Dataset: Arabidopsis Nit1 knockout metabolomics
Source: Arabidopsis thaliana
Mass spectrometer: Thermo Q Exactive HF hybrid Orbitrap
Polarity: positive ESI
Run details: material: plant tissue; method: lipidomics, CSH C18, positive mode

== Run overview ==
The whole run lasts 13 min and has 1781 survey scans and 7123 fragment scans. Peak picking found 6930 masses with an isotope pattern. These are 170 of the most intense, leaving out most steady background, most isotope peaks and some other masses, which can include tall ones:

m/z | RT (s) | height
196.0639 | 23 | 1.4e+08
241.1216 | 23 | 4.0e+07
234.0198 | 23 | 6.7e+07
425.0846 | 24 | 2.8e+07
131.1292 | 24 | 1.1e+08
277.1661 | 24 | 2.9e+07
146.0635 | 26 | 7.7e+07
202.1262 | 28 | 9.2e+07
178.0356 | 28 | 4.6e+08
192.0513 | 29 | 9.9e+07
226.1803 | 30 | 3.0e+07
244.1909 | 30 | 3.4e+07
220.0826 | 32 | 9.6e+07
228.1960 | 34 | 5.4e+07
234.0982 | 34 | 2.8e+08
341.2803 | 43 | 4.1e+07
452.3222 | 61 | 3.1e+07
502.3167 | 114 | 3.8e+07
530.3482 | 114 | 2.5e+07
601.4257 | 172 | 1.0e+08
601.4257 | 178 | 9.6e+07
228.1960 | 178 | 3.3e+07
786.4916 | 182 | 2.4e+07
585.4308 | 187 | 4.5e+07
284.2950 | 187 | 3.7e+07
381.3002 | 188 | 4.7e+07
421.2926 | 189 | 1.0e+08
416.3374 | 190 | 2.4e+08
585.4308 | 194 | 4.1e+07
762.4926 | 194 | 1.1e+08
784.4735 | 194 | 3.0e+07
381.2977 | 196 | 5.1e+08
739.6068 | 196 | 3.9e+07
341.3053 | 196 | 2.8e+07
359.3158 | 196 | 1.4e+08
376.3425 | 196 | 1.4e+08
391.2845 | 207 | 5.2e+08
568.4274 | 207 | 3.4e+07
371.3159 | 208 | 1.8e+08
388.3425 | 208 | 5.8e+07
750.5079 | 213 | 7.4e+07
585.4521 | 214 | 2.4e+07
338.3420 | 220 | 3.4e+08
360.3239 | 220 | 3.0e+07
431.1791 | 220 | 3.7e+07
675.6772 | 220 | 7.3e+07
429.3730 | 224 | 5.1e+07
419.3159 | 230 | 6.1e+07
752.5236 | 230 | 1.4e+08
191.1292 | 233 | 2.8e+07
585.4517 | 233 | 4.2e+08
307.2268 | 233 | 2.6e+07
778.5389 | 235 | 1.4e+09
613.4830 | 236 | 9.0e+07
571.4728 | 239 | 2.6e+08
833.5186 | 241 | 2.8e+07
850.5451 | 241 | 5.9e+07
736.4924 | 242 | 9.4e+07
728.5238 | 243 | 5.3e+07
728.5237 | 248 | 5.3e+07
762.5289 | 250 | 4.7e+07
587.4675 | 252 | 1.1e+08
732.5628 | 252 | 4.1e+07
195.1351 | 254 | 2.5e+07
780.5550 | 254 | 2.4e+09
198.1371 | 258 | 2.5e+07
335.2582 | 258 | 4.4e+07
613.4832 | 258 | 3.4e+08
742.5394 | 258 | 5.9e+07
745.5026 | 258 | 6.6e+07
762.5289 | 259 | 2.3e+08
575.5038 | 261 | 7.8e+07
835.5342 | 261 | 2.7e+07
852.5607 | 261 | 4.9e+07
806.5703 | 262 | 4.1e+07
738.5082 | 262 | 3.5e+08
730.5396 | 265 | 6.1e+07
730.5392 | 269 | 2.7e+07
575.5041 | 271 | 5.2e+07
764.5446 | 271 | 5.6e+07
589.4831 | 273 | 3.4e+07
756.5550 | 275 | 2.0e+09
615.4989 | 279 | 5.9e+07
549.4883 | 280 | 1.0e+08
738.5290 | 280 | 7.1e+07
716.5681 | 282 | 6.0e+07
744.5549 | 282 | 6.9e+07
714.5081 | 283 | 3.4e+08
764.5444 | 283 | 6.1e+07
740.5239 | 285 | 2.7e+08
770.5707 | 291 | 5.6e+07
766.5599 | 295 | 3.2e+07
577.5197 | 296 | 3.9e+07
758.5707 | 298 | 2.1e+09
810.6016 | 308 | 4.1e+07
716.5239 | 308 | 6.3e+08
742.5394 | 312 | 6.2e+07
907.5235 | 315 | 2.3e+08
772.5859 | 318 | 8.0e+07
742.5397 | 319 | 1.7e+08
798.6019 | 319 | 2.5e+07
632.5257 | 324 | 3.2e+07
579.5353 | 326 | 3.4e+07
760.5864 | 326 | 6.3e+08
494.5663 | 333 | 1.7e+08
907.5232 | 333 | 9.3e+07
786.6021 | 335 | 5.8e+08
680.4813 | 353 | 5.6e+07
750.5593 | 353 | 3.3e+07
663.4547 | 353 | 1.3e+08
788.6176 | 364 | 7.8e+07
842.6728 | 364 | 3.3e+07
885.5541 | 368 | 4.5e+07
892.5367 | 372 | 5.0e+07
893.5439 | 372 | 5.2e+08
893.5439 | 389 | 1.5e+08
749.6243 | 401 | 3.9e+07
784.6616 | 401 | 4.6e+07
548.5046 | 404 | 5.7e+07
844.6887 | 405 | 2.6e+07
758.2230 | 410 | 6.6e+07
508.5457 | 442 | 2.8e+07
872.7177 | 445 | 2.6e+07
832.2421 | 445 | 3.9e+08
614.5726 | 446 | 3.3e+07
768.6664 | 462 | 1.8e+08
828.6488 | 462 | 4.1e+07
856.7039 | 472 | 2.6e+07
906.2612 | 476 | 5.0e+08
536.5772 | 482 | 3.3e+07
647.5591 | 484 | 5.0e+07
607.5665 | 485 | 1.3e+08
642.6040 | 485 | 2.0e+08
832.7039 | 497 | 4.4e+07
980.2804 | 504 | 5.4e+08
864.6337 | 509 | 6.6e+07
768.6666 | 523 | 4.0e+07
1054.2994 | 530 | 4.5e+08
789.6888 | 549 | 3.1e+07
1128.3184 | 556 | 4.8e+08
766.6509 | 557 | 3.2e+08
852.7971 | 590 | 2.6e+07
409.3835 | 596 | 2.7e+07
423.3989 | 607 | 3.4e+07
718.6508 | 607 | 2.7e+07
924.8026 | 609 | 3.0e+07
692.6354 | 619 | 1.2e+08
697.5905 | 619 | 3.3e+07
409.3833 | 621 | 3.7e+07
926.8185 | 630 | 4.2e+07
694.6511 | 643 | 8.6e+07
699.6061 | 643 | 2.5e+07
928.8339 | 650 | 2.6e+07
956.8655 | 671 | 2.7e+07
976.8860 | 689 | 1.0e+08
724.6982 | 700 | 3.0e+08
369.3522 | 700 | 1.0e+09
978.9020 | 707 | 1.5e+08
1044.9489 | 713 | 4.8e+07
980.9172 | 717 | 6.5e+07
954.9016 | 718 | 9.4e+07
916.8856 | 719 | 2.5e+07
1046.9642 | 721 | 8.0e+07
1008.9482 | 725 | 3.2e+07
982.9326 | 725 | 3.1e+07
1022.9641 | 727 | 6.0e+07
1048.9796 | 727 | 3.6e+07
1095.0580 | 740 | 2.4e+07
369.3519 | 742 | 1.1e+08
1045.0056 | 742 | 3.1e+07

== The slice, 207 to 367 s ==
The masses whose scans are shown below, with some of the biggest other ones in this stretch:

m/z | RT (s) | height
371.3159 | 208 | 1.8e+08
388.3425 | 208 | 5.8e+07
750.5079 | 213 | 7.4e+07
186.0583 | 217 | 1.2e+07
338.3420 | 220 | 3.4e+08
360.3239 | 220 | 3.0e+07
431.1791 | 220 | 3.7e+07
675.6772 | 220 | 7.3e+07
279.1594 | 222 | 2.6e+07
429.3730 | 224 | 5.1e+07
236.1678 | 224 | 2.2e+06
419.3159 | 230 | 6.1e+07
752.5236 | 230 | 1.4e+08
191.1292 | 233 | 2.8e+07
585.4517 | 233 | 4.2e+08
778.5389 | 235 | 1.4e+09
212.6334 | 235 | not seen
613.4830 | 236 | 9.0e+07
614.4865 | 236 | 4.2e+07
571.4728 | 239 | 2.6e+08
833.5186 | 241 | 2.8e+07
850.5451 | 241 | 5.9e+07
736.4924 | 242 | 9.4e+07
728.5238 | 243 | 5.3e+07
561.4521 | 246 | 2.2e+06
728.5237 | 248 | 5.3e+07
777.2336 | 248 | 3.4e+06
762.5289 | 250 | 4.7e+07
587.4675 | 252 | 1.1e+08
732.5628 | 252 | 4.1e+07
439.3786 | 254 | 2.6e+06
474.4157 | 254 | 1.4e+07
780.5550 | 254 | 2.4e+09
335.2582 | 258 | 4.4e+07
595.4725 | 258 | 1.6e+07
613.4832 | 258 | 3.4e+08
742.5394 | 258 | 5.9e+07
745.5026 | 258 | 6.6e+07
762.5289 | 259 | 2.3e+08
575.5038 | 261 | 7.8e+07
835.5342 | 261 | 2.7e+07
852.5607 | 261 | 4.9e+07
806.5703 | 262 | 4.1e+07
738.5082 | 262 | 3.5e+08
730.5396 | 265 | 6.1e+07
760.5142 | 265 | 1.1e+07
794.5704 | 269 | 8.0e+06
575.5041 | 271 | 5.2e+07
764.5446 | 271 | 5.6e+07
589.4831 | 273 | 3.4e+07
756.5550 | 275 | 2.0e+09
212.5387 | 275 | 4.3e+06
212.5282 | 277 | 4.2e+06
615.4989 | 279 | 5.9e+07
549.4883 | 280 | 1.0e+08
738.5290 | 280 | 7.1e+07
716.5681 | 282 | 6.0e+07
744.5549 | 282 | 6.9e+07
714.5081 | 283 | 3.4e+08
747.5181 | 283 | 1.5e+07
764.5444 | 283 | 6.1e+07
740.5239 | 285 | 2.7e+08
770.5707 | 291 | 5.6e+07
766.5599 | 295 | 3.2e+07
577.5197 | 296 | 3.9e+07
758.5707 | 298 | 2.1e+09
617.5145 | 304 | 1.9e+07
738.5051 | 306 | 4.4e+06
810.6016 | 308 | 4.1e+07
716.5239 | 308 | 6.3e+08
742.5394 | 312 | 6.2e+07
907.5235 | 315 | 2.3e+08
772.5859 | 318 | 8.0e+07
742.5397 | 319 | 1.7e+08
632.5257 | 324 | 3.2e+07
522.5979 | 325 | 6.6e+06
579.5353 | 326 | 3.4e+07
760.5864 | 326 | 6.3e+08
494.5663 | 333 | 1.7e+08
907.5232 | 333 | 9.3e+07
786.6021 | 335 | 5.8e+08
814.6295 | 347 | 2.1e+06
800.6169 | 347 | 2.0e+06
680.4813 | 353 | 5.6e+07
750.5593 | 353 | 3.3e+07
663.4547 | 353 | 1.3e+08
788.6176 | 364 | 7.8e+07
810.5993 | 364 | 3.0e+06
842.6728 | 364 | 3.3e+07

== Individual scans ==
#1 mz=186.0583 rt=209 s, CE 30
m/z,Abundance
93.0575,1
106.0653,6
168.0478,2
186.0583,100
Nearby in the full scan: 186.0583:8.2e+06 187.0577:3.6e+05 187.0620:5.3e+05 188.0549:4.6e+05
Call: Best ion formula, uncertain: C8H12NO2S+. This spectrum alone may not be enough to confirm it. Confidence 0.72.
Peak formulas, by exact mass: 186.0583: C8H12NO2S+ (precursor); 168.0478: C8H10NOS+ (loss of H2O); 106.0653: C7H8N+ (loss of CH4O2S); 93.0575: C6H7N+•

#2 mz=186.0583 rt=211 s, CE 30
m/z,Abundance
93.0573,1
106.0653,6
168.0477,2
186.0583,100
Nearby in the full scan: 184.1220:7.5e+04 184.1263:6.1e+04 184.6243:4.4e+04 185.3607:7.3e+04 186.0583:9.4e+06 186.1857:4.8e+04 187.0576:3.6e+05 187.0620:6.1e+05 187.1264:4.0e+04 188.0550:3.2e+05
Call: Best ion formula, uncertain: C8H12NO2S+. This spectrum alone may not be enough to confirm it. Confidence 0.66.
Peak formulas, by exact mass: 186.0583: C8H12NO2S+ (precursor); 168.0477: C8H10NOS+ (loss of H2O); 106.0653: C7H8N+ (loss of CH4O2S); 93.0573: C6H7N+•

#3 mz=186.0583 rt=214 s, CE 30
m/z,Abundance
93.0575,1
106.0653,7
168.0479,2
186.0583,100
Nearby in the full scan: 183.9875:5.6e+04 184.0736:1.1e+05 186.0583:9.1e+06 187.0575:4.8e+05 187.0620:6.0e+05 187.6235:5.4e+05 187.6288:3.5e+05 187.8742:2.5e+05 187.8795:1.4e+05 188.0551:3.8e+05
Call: Best ion formula, uncertain: C8H12NO2S+. This spectrum alone may not be enough to confirm it. Confidence 0.73.
Peak formulas, by exact mass: 186.0583: C8H12NO2S+ (precursor); 168.0479: C8H10NOS+ (loss of H2O); 106.0653: C7H8N+ (loss of CH4O2S); 93.0575: C6H7N+•

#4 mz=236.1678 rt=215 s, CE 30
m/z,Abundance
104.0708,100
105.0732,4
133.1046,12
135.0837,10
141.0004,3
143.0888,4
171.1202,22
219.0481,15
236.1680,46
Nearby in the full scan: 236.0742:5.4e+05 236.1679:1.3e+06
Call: Candidate ion formulas, none certain: C11H26NO2S+, score 0.73. Under C11H26NO2S+: fragment formulas: 171.1202 C10H19S+, 135.0837 C6H15OS+, 133.1046 C7H17S+, 104.0708 C4H10NO2+.

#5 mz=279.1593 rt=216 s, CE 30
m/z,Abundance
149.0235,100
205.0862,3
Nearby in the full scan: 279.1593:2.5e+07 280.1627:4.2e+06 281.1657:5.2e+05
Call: [M+H]+ of C16H22O4; a weak lead is Dibutyl phthalate, CCCCOC(=O)c1ccccc1C(=O)OCCCC or something close to it. Confidence 0.57. Likely class: Benzene and substituted derivatives.
Ranked candidates for C16H22O4 [M+H]+: 0.44 Dibutyl phthalate, CCCCOC(=O)c1ccccc1C(=O)OCCCC; 0.06 Diisobutyl phthalate, CC(C)COC(=O)c1ccccc1C(=O)OCC(C)C; 0.05 Octyl hydrogen phthalate, CCCCCCCCOC(=O)c1ccccc1C(=O)O; 0.45 something else
Peak formulas, by exact mass: 149.0235: C8H5O3+

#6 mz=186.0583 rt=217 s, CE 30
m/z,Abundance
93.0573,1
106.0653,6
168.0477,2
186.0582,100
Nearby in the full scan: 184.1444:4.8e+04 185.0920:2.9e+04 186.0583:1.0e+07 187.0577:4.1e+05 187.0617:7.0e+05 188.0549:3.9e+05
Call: Best ion formula, uncertain: C8H12NO2S+. This spectrum alone may not be enough to confirm it. Confidence 0.73.
Peak formulas, by exact mass: 186.0582: C8H12NO2S+ (precursor); 168.0477: C8H10NOS+ (loss of H2O); 106.0653: C7H8N+ (loss of CH4O2S); 93.0573: C6H7N+•

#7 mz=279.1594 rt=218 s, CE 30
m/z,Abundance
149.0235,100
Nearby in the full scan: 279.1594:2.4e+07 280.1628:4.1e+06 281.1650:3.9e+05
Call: [M+H]+ of C16H22O4; a weak lead is Dibutyl phthalate, CCCCOC(=O)c1ccccc1C(=O)OCCCC or something close to it. Confidence 0.57. Likely class: Benzene and substituted derivatives.
Ranked candidates for C16H22O4 [M+H]+: 0.44 Dibutyl phthalate, CCCCOC(=O)c1ccccc1C(=O)OCCCC; 0.05 Octyl hydrogen phthalate, CCCCCCCCOC(=O)c1ccccc1C(=O)O; 0.05 Diisobutyl phthalate, CC(C)COC(=O)c1ccccc1C(=O)OCC(C)C; 0.46 something else
Peak formulas, by exact mass: 149.0235: C8H5O3+

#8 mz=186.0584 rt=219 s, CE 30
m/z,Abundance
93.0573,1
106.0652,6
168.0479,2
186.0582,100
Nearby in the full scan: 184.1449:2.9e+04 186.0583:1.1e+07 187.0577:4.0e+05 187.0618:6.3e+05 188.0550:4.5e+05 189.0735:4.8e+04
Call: Best ion formula, uncertain: C8H12NO2S+. This spectrum alone may not be enough to confirm it. Confidence 0.82.
Peak formulas, by exact mass: 186.0582: C8H12NO2S+ (precursor); 168.0479: C8H10NOS+ (loss of H2O); 106.0652: C7H8N+ (loss of CH4O2S); 93.0573: C6H7N+•

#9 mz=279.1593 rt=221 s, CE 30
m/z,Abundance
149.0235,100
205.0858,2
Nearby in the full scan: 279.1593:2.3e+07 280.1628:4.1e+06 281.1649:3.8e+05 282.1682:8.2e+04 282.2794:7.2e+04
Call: [M+H]+ of C16H22O4; a weak lead is Dibutyl phthalate, CCCCOC(=O)c1ccccc1C(=O)OCCCC or something close to it. Confidence 0.61. Likely class: Benzene and substituted derivatives.
Ranked candidates for C16H22O4 [M+H]+: 0.44 Dibutyl phthalate, CCCCOC(=O)c1ccccc1C(=O)OCCCC; 0.07 Diisobutyl phthalate, CC(C)COC(=O)c1ccccc1C(=O)OCC(C)C; 0.05 Octyl hydrogen phthalate, CCCCCCCCOC(=O)c1ccccc1C(=O)O; 0.44 something else
Peak formulas, by exact mass: 149.0235: C8H5O3+

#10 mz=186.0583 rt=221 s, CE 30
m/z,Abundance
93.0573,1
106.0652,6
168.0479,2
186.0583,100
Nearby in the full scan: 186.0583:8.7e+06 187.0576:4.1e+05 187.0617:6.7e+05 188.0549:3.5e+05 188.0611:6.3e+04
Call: Best ion formula, uncertain: C8H12NO2S+. This spectrum alone may not be enough to confirm it. Confidence 0.71.
Peak formulas, by exact mass: 186.0583: C8H12NO2S+ (precursor); 168.0479: C8H10NOS+ (loss of H2O); 106.0652: C7H8N+ (loss of CH4O2S); 93.0573: C6H7N+•

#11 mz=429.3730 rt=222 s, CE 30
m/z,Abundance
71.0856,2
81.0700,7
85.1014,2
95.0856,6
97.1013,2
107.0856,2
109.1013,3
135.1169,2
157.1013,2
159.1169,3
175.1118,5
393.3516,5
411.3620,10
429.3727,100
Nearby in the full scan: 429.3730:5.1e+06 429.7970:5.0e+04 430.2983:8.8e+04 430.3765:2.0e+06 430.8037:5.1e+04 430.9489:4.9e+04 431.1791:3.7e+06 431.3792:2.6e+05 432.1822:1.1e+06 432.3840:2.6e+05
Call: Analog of 7-Oxocholesterol (CC(C)CCCC(C)C1CCC2C3C(=O)C=C4CC(O)CCC4(C)C3CCC12C); mass difference +28.0313, +C2H4. (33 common, 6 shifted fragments) Likely C29H48O2, observed as [M+H]+. The scaffold is a hypothesis.
Peak formulas, by exact mass: 429.3727: C29H49O2+ (precursor); 411.3620: C29H47O+ (loss of H2O); 393.3516: C29H45+ (loss of 2 H2O); 175.1118: C12H15O+; 159.1169: C12H15+; 157.1013: C12H13+; 135.1169: C10H15+; 109.1013: C8H13+; 107.0856: C8H11+; 97.1013: C7H13+; 95.0856: C7H11+; 85.1014: C6H13+; 81.0700: C6H9+

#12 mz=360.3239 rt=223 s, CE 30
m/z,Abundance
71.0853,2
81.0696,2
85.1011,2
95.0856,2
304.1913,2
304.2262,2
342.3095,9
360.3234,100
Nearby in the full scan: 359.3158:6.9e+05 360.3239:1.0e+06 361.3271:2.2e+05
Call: Composition C22H43NNaO+; not identified further. Another ion of the same compound would help confirm this.

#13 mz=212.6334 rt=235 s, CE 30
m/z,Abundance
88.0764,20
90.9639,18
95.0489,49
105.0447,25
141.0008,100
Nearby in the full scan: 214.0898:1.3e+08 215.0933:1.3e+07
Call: No annotation.

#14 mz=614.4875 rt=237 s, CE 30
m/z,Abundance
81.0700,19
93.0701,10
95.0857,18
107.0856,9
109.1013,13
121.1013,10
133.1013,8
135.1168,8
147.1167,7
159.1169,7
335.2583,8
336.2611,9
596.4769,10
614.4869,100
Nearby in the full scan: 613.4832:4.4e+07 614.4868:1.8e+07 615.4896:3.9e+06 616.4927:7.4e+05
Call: Best ion formula, uncertain: C39H65O5+.

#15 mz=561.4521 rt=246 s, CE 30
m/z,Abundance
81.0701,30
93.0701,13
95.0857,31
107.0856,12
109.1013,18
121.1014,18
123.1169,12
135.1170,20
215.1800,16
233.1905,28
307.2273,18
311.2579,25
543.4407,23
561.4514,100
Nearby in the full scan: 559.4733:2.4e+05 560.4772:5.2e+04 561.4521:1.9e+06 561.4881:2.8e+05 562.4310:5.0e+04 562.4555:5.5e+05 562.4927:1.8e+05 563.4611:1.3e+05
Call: Composition C35H61O5+; not identified further. Confidence 0.99. Likely class: Glycerolipids.
Peak formulas, by exact mass: 561.4514: C35H61O5+ (precursor); 543.4407: C35H59O4+ (loss of H2O); 311.2579: C19H35O3+; 307.2273: C19H31O3+; 233.1905: C16H25O+; 215.1800: C16H23+; 135.1170: C10H15+; 123.1169: C9H15+; 109.1013: C8H13+; 107.0856: C8H11+; 95.0857: C7H11+; 93.0701: C7H9+; 81.0701: C6H9+

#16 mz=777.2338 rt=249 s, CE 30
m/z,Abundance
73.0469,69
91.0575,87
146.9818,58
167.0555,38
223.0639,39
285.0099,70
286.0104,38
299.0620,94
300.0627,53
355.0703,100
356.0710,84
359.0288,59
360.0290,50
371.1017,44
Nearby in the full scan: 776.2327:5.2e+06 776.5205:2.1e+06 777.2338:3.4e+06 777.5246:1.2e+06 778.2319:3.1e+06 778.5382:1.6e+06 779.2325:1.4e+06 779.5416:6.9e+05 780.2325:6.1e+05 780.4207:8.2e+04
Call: Reads as siloxane background ion. Confidence 0.95.

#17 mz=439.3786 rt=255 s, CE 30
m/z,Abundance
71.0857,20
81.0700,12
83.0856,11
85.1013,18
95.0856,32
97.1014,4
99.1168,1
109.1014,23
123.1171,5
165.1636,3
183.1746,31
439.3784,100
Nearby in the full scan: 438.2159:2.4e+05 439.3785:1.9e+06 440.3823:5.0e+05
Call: Composition C27H51O4+; not identified further. Confidence 0.99. Likely class: Glycerolipids.
Peak formulas, by exact mass: 439.3784: C27H51O4+ (precursor); 183.1746: C12H23O+; 165.1636: C12H21+; 123.1171: C9H15+; 109.1014: C8H13+; 97.1014: C7H13+; 95.0856: C7H11+; 85.1013: C6H13+; 83.0856: C6H11+; 81.0700: C6H9+; 71.0857: C5H11+

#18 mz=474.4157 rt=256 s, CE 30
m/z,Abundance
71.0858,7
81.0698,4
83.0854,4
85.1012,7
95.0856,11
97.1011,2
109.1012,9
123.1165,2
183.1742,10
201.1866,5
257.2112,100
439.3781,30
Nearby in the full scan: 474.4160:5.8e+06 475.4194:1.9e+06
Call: The fragments point to diacylglycerol: DG 12:0_12:0, C27H52O5, [M+NH4]+.
Peak formulas, by exact mass: 439.3781: C27H51O4+ (loss of H2O + NH3); 257.2112: C15H29O3+; 183.1742: C12H23O+; 109.1012: C8H13+; 95.0856: C7H11+; 85.1012: C6H13+; 71.0858: C5H11+

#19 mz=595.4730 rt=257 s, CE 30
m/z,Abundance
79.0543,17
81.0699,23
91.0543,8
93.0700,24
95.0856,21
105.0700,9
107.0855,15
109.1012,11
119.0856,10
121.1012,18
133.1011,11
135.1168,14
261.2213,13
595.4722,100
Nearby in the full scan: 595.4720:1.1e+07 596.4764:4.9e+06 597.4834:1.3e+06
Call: Best ion formula, uncertain: C39H63O4+.
Peak formulas, by exact mass: 595.4722: C39H63O4+ (precursor); 261.2213: C18H29O+; 135.1168: C10H15+; 133.1011: C10H13+; 119.0856: C9H11+; 109.1012: C8H13+; 107.0855: C8H11+; 105.0700: C8H9+; 95.0856: C7H11+; 93.0700: C7H9+; 91.0543: C7H7+; 81.0699: C6H9+; 79.0543: C6H7+

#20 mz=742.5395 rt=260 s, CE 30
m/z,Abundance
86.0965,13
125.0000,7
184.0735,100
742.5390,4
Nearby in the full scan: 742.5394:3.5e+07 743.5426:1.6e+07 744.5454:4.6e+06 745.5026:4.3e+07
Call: [M+H]+ of PE 36:3, C41H76NO8P. Confidence 0.98.
Peak formulas, by exact mass: 742.5390: C41H77NO8P+ (precursor); 184.0735: C5H15NO4P+; 125.0000: C2H6O4P+; 86.0965: C5H12N+

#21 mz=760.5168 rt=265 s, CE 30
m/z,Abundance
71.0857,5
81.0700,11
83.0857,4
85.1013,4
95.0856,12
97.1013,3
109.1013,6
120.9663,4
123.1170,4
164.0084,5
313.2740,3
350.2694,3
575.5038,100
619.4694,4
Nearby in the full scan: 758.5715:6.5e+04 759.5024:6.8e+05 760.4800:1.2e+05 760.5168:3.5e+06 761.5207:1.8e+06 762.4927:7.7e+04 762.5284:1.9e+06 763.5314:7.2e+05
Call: Composition C40H75NO10P+; not identified further. Confidence 1.00. Likely class: Glycerophospholipids.
Peak formulas, by exact mass: 619.4694: C34H68O7P+; 575.5038: C37H67O4+; 109.1013: C8H13+; 95.0856: C7H11+; 81.0700: C6H9+; 71.0857: C5H11+

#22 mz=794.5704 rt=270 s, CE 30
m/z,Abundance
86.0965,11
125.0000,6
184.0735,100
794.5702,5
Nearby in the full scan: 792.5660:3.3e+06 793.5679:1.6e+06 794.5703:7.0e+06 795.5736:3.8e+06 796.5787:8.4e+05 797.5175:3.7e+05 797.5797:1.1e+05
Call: Ion C45H81NO8P+, likely [M+H]+ of C45H80NO8P; structure open. Confidence 1.00. Likely class: Glycerophospholipids.
Peak formulas, by exact mass: 794.5702: C45H81NO8P+ (precursor); 184.0735: C5H15NO4P+; 125.0000: C2H6O4P+; 86.0965: C5H12N+

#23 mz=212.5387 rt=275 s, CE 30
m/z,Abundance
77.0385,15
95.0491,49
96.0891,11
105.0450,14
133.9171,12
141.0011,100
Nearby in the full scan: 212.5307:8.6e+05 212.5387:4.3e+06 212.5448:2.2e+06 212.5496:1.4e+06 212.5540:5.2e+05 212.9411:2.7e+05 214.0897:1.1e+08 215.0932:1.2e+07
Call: Unassigned. The spectrum may be mixed.

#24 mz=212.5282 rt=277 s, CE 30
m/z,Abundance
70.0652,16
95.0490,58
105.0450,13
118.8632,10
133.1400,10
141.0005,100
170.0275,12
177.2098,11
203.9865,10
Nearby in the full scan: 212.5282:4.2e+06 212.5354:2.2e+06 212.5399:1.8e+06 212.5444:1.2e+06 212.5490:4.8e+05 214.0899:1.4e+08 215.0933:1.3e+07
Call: Unassigned. The spectrum may be mixed.

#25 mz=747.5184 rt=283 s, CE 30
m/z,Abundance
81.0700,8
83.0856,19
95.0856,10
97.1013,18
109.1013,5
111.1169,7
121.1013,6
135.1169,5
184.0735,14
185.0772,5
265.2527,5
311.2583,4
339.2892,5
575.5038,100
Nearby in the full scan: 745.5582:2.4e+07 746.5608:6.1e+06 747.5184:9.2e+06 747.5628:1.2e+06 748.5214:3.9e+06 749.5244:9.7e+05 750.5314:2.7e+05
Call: Best ion formula, uncertain: C40H76O10P+.
Peak formulas, by exact mass: 575.5038: C37H67O4+; 339.2892: C21H39O3+; 311.2583: C19H35O3+; 265.2527: C18H33O+; 135.1169: C10H15+; 111.1169: C8H15+; 109.1013: C8H13+; 97.1013: C7H13+; 95.0856: C7H11+; 83.0856: C6H11+; 81.0700: C6H9+

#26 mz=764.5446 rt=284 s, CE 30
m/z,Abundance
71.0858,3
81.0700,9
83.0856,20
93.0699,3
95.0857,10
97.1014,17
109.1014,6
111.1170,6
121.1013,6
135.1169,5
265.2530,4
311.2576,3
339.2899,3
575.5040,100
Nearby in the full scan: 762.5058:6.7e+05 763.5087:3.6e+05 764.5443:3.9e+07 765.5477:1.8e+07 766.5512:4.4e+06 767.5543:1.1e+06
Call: Level 3: PG 34:2 | C40H75O10P | [M+NH4]+.
Peak formulas, by exact mass: 575.5040: C37H67O4+; 265.2530: C18H33O+; 135.1169: C10H15+; 111.1170: C8H15+; 109.1014: C8H13+; 97.1014: C7H13+; 95.0857: C7H11+; 83.0856: C6H11+; 81.0700: C6H9+

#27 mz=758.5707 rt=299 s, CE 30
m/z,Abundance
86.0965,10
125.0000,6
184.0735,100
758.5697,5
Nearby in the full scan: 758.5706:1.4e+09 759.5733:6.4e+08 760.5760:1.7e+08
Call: [M+H]+ of PC 34:2, C42H80NO8P. Confidence 0.97.
Peak formulas, by exact mass: 758.5697: C42H81NO8P+ (precursor); 184.0735: C5H15NO4P+; 125.0000: C2H6O4P+; 86.0965: C5H12N+

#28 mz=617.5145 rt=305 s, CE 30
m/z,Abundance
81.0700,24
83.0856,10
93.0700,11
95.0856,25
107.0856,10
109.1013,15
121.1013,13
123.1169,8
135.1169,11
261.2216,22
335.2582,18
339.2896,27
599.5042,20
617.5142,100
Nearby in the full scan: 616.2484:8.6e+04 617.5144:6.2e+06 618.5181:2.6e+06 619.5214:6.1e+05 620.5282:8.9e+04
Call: Best ion formula, uncertain: C39H69O5+. Confidence 0.70.
Peak formulas, by exact mass: 617.5142: C39H69O5+ (precursor); 599.5042: C39H67O4+ (loss of H2O); 339.2896: C21H39O3+; 335.2582: C21H35O3+; 261.2216: C18H29O+; 135.1169: C10H15+; 123.1169: C9H15+; 109.1013: C8H13+; 107.0856: C8H11+; 95.0856: C7H11+; 93.0700: C7H9+; 83.0856: C6H11+; 81.0700: C6H9+

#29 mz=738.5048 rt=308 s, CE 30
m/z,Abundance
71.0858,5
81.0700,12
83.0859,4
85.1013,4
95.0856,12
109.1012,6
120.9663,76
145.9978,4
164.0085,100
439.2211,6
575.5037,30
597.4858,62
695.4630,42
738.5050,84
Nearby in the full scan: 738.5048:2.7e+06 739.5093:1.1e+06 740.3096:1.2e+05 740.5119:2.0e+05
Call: Ion C39H74NNaO8P+, likely [M+Na]+ of C39H74NO8P; structure open. Confidence 0.90. Likely class: Glycerophospholipids.
Peak formulas, by exact mass: 738.5050: C39H74NNaO8P+ (precursor); 695.4630: C37H69NaO8P+ (loss of C2H5N); 597.4858: C37H66NaO4+; 575.5037: C37H67O4+; 164.0085: C2H8NNaO4P+; 145.9978: C2H6NNaO3P+; 109.1012: C8H13+; 95.0856: C7H11+; 85.1013: C6H13+; 83.0859: C6H11+; 81.0700: C6H9+; 71.0858: C5H11+

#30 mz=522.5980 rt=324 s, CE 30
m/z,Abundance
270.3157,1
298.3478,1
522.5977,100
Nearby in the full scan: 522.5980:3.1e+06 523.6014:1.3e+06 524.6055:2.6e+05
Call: Composition C36H76N+; not identified further. Confidence 1.00. Likely class: Organonitrogen compounds.
Peak formulas, by exact mass: 522.5977: C36H76N+ (precursor); 298.3478: C20H44N+; 270.3157: C18H40N+

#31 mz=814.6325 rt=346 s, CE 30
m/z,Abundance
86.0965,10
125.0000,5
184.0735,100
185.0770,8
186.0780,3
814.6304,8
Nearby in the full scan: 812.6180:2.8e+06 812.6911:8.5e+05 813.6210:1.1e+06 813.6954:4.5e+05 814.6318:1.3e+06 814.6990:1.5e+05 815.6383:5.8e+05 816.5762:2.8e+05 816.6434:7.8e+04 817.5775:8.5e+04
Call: [M+H]+ of PC 38:2, C46H88NO8P (rule-based lipid annotation).
Peak formulas, by exact mass: 814.6304: C46H89NO8P+ (precursor); 184.0735: C5H15NO4P+; 125.0000: C2H6O4P+; 86.0965: C5H12N+

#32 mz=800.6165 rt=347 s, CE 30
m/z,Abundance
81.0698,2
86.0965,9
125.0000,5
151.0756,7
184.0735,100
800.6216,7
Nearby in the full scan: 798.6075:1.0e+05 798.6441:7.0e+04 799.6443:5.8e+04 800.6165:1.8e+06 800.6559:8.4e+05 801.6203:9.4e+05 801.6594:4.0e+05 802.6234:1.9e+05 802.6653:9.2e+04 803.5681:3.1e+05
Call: Composition C45H87NO8P+; not identified further. Confidence 1.00. Likely class: Glycerophospholipids.
Peak formulas, by exact mass: 800.6216: C45H87NO8P+ (precursor); 184.0735: C5H15NO4P+; 151.0756: C9H11O2+; 125.0000: C2H6O4P+; 86.0965: C5H12N+

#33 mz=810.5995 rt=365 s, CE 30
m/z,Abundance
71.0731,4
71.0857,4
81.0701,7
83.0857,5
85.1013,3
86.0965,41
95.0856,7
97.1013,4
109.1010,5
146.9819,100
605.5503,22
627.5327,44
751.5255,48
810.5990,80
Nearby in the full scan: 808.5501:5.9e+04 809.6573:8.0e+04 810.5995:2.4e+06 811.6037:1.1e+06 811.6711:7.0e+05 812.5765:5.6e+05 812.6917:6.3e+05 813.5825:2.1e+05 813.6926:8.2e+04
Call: [M+Na]+ of PC 36:1, C44H86NO8P. Another ion of the same compound would help confirm this. Confidence 0.90.
Peak formulas, by exact mass: 810.5990: C44H86NNaO8P+ (precursor); 751.5255: C41H77NaO8P+ (loss of C3H9N); 627.5327: C39H72NaO4+; 146.9819: C2H5NaO4P+; 109.1010: C8H13+; 97.1013: C7H13+; 95.0856: C7H11+; 86.0965: C5H12N+; 83.0857: C6H11+; 81.0701: C6H9+; 71.0857: C5H11+

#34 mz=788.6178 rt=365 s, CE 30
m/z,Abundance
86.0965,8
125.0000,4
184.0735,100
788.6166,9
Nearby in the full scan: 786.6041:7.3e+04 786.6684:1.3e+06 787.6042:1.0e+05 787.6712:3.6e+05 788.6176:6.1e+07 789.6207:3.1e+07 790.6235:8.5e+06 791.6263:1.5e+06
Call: Elutes with scan 33, and the two masses fit one molecule, C44H86NO8P, as [M+Na]+ there and [M+H]+ here. [M+H]+ of PC 36:1, C44H86NO8P. Confidence 0.95.
Peak formulas, by exact mass: 788.6166: C44H87NO8P+ (precursor); 184.0735: C5H15NO4P+; 86.0965: C5H12N+

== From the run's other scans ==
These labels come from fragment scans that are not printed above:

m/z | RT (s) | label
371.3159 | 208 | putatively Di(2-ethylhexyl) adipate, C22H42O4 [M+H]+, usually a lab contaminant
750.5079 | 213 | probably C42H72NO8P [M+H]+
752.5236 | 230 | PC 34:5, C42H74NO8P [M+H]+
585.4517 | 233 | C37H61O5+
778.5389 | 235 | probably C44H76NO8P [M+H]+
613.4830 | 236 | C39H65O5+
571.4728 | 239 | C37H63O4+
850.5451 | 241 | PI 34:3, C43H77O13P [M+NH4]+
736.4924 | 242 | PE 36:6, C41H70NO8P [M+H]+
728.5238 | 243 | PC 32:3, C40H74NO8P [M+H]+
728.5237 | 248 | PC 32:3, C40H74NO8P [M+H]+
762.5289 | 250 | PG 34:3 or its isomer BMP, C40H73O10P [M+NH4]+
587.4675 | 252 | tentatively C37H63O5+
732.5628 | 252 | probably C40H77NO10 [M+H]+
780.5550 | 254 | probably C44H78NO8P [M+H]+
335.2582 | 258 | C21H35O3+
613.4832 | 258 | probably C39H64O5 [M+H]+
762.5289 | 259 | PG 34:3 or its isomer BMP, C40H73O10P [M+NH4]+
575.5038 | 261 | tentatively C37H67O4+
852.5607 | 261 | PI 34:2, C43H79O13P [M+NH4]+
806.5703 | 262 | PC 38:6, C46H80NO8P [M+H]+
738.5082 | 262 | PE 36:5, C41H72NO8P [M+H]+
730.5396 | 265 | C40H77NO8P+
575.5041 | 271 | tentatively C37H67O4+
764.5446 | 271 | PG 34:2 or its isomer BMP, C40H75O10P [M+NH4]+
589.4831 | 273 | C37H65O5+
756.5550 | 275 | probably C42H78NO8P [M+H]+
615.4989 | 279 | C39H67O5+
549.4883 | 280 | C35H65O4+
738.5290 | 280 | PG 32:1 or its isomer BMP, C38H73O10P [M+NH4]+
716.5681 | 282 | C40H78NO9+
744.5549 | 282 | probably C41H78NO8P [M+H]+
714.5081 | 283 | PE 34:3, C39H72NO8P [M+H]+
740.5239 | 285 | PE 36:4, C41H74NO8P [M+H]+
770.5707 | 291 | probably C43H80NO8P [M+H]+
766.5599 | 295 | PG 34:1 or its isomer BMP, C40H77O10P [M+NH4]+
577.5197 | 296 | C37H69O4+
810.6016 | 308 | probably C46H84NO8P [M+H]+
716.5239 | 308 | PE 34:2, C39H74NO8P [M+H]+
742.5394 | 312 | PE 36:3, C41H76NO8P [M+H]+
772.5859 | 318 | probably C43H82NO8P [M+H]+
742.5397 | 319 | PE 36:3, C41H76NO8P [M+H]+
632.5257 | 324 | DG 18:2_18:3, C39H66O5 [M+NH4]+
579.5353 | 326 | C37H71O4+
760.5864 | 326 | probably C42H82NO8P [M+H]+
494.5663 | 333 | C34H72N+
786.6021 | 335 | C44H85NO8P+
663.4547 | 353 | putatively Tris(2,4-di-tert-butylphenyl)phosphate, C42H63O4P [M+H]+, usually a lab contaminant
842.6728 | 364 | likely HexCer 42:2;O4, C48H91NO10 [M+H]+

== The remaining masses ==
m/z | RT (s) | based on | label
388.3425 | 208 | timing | probably [M+NH4]+ of the molecule that gives 371.3159 (putatively Di(2-ethylhexyl) adipate), usually a lab contaminant
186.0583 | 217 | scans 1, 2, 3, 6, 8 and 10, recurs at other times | tentatively C8H12NO2S+ (perhaps background, or a peak's tail)
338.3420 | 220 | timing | probably [M+H]+ of the molecule that gives 360.3239 (C22H43NO)
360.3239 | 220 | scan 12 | probably C22H43NNaO+, which with 338.3420 and 675.6772 fits [M+Na]+ of C22H43NO
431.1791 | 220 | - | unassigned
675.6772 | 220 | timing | probably [2M+H]+ of the molecule that gives 360.3239 (C22H43NO)
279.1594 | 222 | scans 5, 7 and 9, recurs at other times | tentatively Dibutyl phthalate or an isomer, C16H22O4 [M+H]+, usually a lab contaminant (perhaps background, or a peak's tail)
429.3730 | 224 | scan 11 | probably C29H48O2 [M+H]+
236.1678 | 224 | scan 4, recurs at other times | unassigned (perhaps background, or a peak's tail)
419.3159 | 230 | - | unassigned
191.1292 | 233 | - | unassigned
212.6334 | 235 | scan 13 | unassigned
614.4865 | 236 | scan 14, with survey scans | probably an isotope peak of 613.4830
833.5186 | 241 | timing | probably [M+H]+ of the molecule that gives 850.5451 (PI 34:3)
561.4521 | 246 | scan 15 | C35H61O5+
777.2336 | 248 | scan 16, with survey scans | probably an isotope peak of 776.2328
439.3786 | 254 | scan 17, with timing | probably [M+H-H2O]+ of the molecule that gives 474.4157 (DG 12:0_12:0)
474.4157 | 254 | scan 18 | DG 12:0_12:0, C27H52O5 [M+NH4]+
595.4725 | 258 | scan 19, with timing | probably [M+H-H2O]+ of the molecule that gives 613.4832 (C39H64O5)
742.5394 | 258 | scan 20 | PE 36:3, C41H76NO8P [M+H]+
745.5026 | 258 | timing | probably [M+H]+ of the molecule that gives 762.5289 (PG 34:3 or its isomer BMP)
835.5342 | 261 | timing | probably [M+H]+ of the molecule that gives 852.5607 (PI 34:2)
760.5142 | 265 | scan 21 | C40H75NO10P+
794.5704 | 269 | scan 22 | probably C45H80NO8P [M+H]+
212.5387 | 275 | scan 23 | unassigned
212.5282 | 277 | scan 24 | unassigned
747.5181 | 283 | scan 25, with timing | probably [M+H]+ of the molecule that gives 764.5444 (PG 34:2 or its isomer BMP)
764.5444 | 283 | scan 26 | PG 34:2 or its isomer BMP, C40H75O10P [M+NH4]+
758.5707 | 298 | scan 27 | PC 34:2, C42H80NO8P [M+H]+
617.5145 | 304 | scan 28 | tentatively C39H69O5+
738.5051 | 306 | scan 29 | probably C39H74NO8P [M+Na]+
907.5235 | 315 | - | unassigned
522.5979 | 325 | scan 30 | C36H76N+
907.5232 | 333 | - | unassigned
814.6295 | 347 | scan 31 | PC 38:2, C46H88NO8P [M+H]+
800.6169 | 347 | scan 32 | C45H87NO8P+
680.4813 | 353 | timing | probably [M+NH4]+ of the molecule that gives 663.4547 (putatively Tris(2,4-di-tert-butylphenyl)phosphate), usually a lab contaminant
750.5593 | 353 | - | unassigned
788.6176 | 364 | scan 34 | PC 36:1, C44H86NO8P [M+H]+
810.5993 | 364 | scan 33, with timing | probably [M+Na]+ of the molecule that gives 788.6176 (PC 36:1)

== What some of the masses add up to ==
- At 208 s, 2 masses probably come from one molecule, putatively Di(2-ethylhexyl) adipate (C22H42O4), usually a lab contaminant: 371.3159 [M+H]+ and 388.3425 [M+NH4]+.
- At 220 s, 3 masses probably come from one molecule, C22H43NO: 360.3239 [M+Na]+, 338.3420 [M+H]+ and 675.6772 [2M+H]+.
- At 241 s, 2 masses probably come from one molecule, PI 34:3 (C43H77O13P): 850.5451 [M+NH4]+ and 833.5186 [M+H]+.
- At 254 s, 2 masses probably come from one molecule, DG 12:0_12:0 (C27H52O5): 474.4157 [M+NH4]+ and 439.3786 [M+H-H2O]+.
- At 258 s, 2 masses probably come from one molecule, C39H64O5: 613.4832 [M+H]+ and 595.4725 [M+H-H2O]+.
- At 259 s, 2 masses probably come from one molecule, PG 34:3 or its isomer BMP (C40H73O10P): 762.5289 [M+NH4]+ and 745.5026 [M+H]+.
- At 261 s, 2 masses probably come from one molecule, PI 34:2 (C43H79O13P): 852.5607 [M+NH4]+ and 835.5342 [M+H]+.
- At 283 s, 2 masses probably come from one molecule, PG 34:2 or its isomer BMP (C40H75O10P): 764.5444 [M+NH4]+ and 747.5181 [M+H]+.
- At 353 s, 2 masses probably come from one molecule, putatively Tris(2,4-di-tert-butylphenyl)phosphate (C42H63O4P), usually a lab contaminant: 663.4547 [M+H]+ and 680.4813 [M+NH4]+.
- At 364 s, 2 masses probably come from one molecule, PC 36:1 (C44H86NO8P): 788.6176 [M+H]+ and 810.5993 [M+Na]+.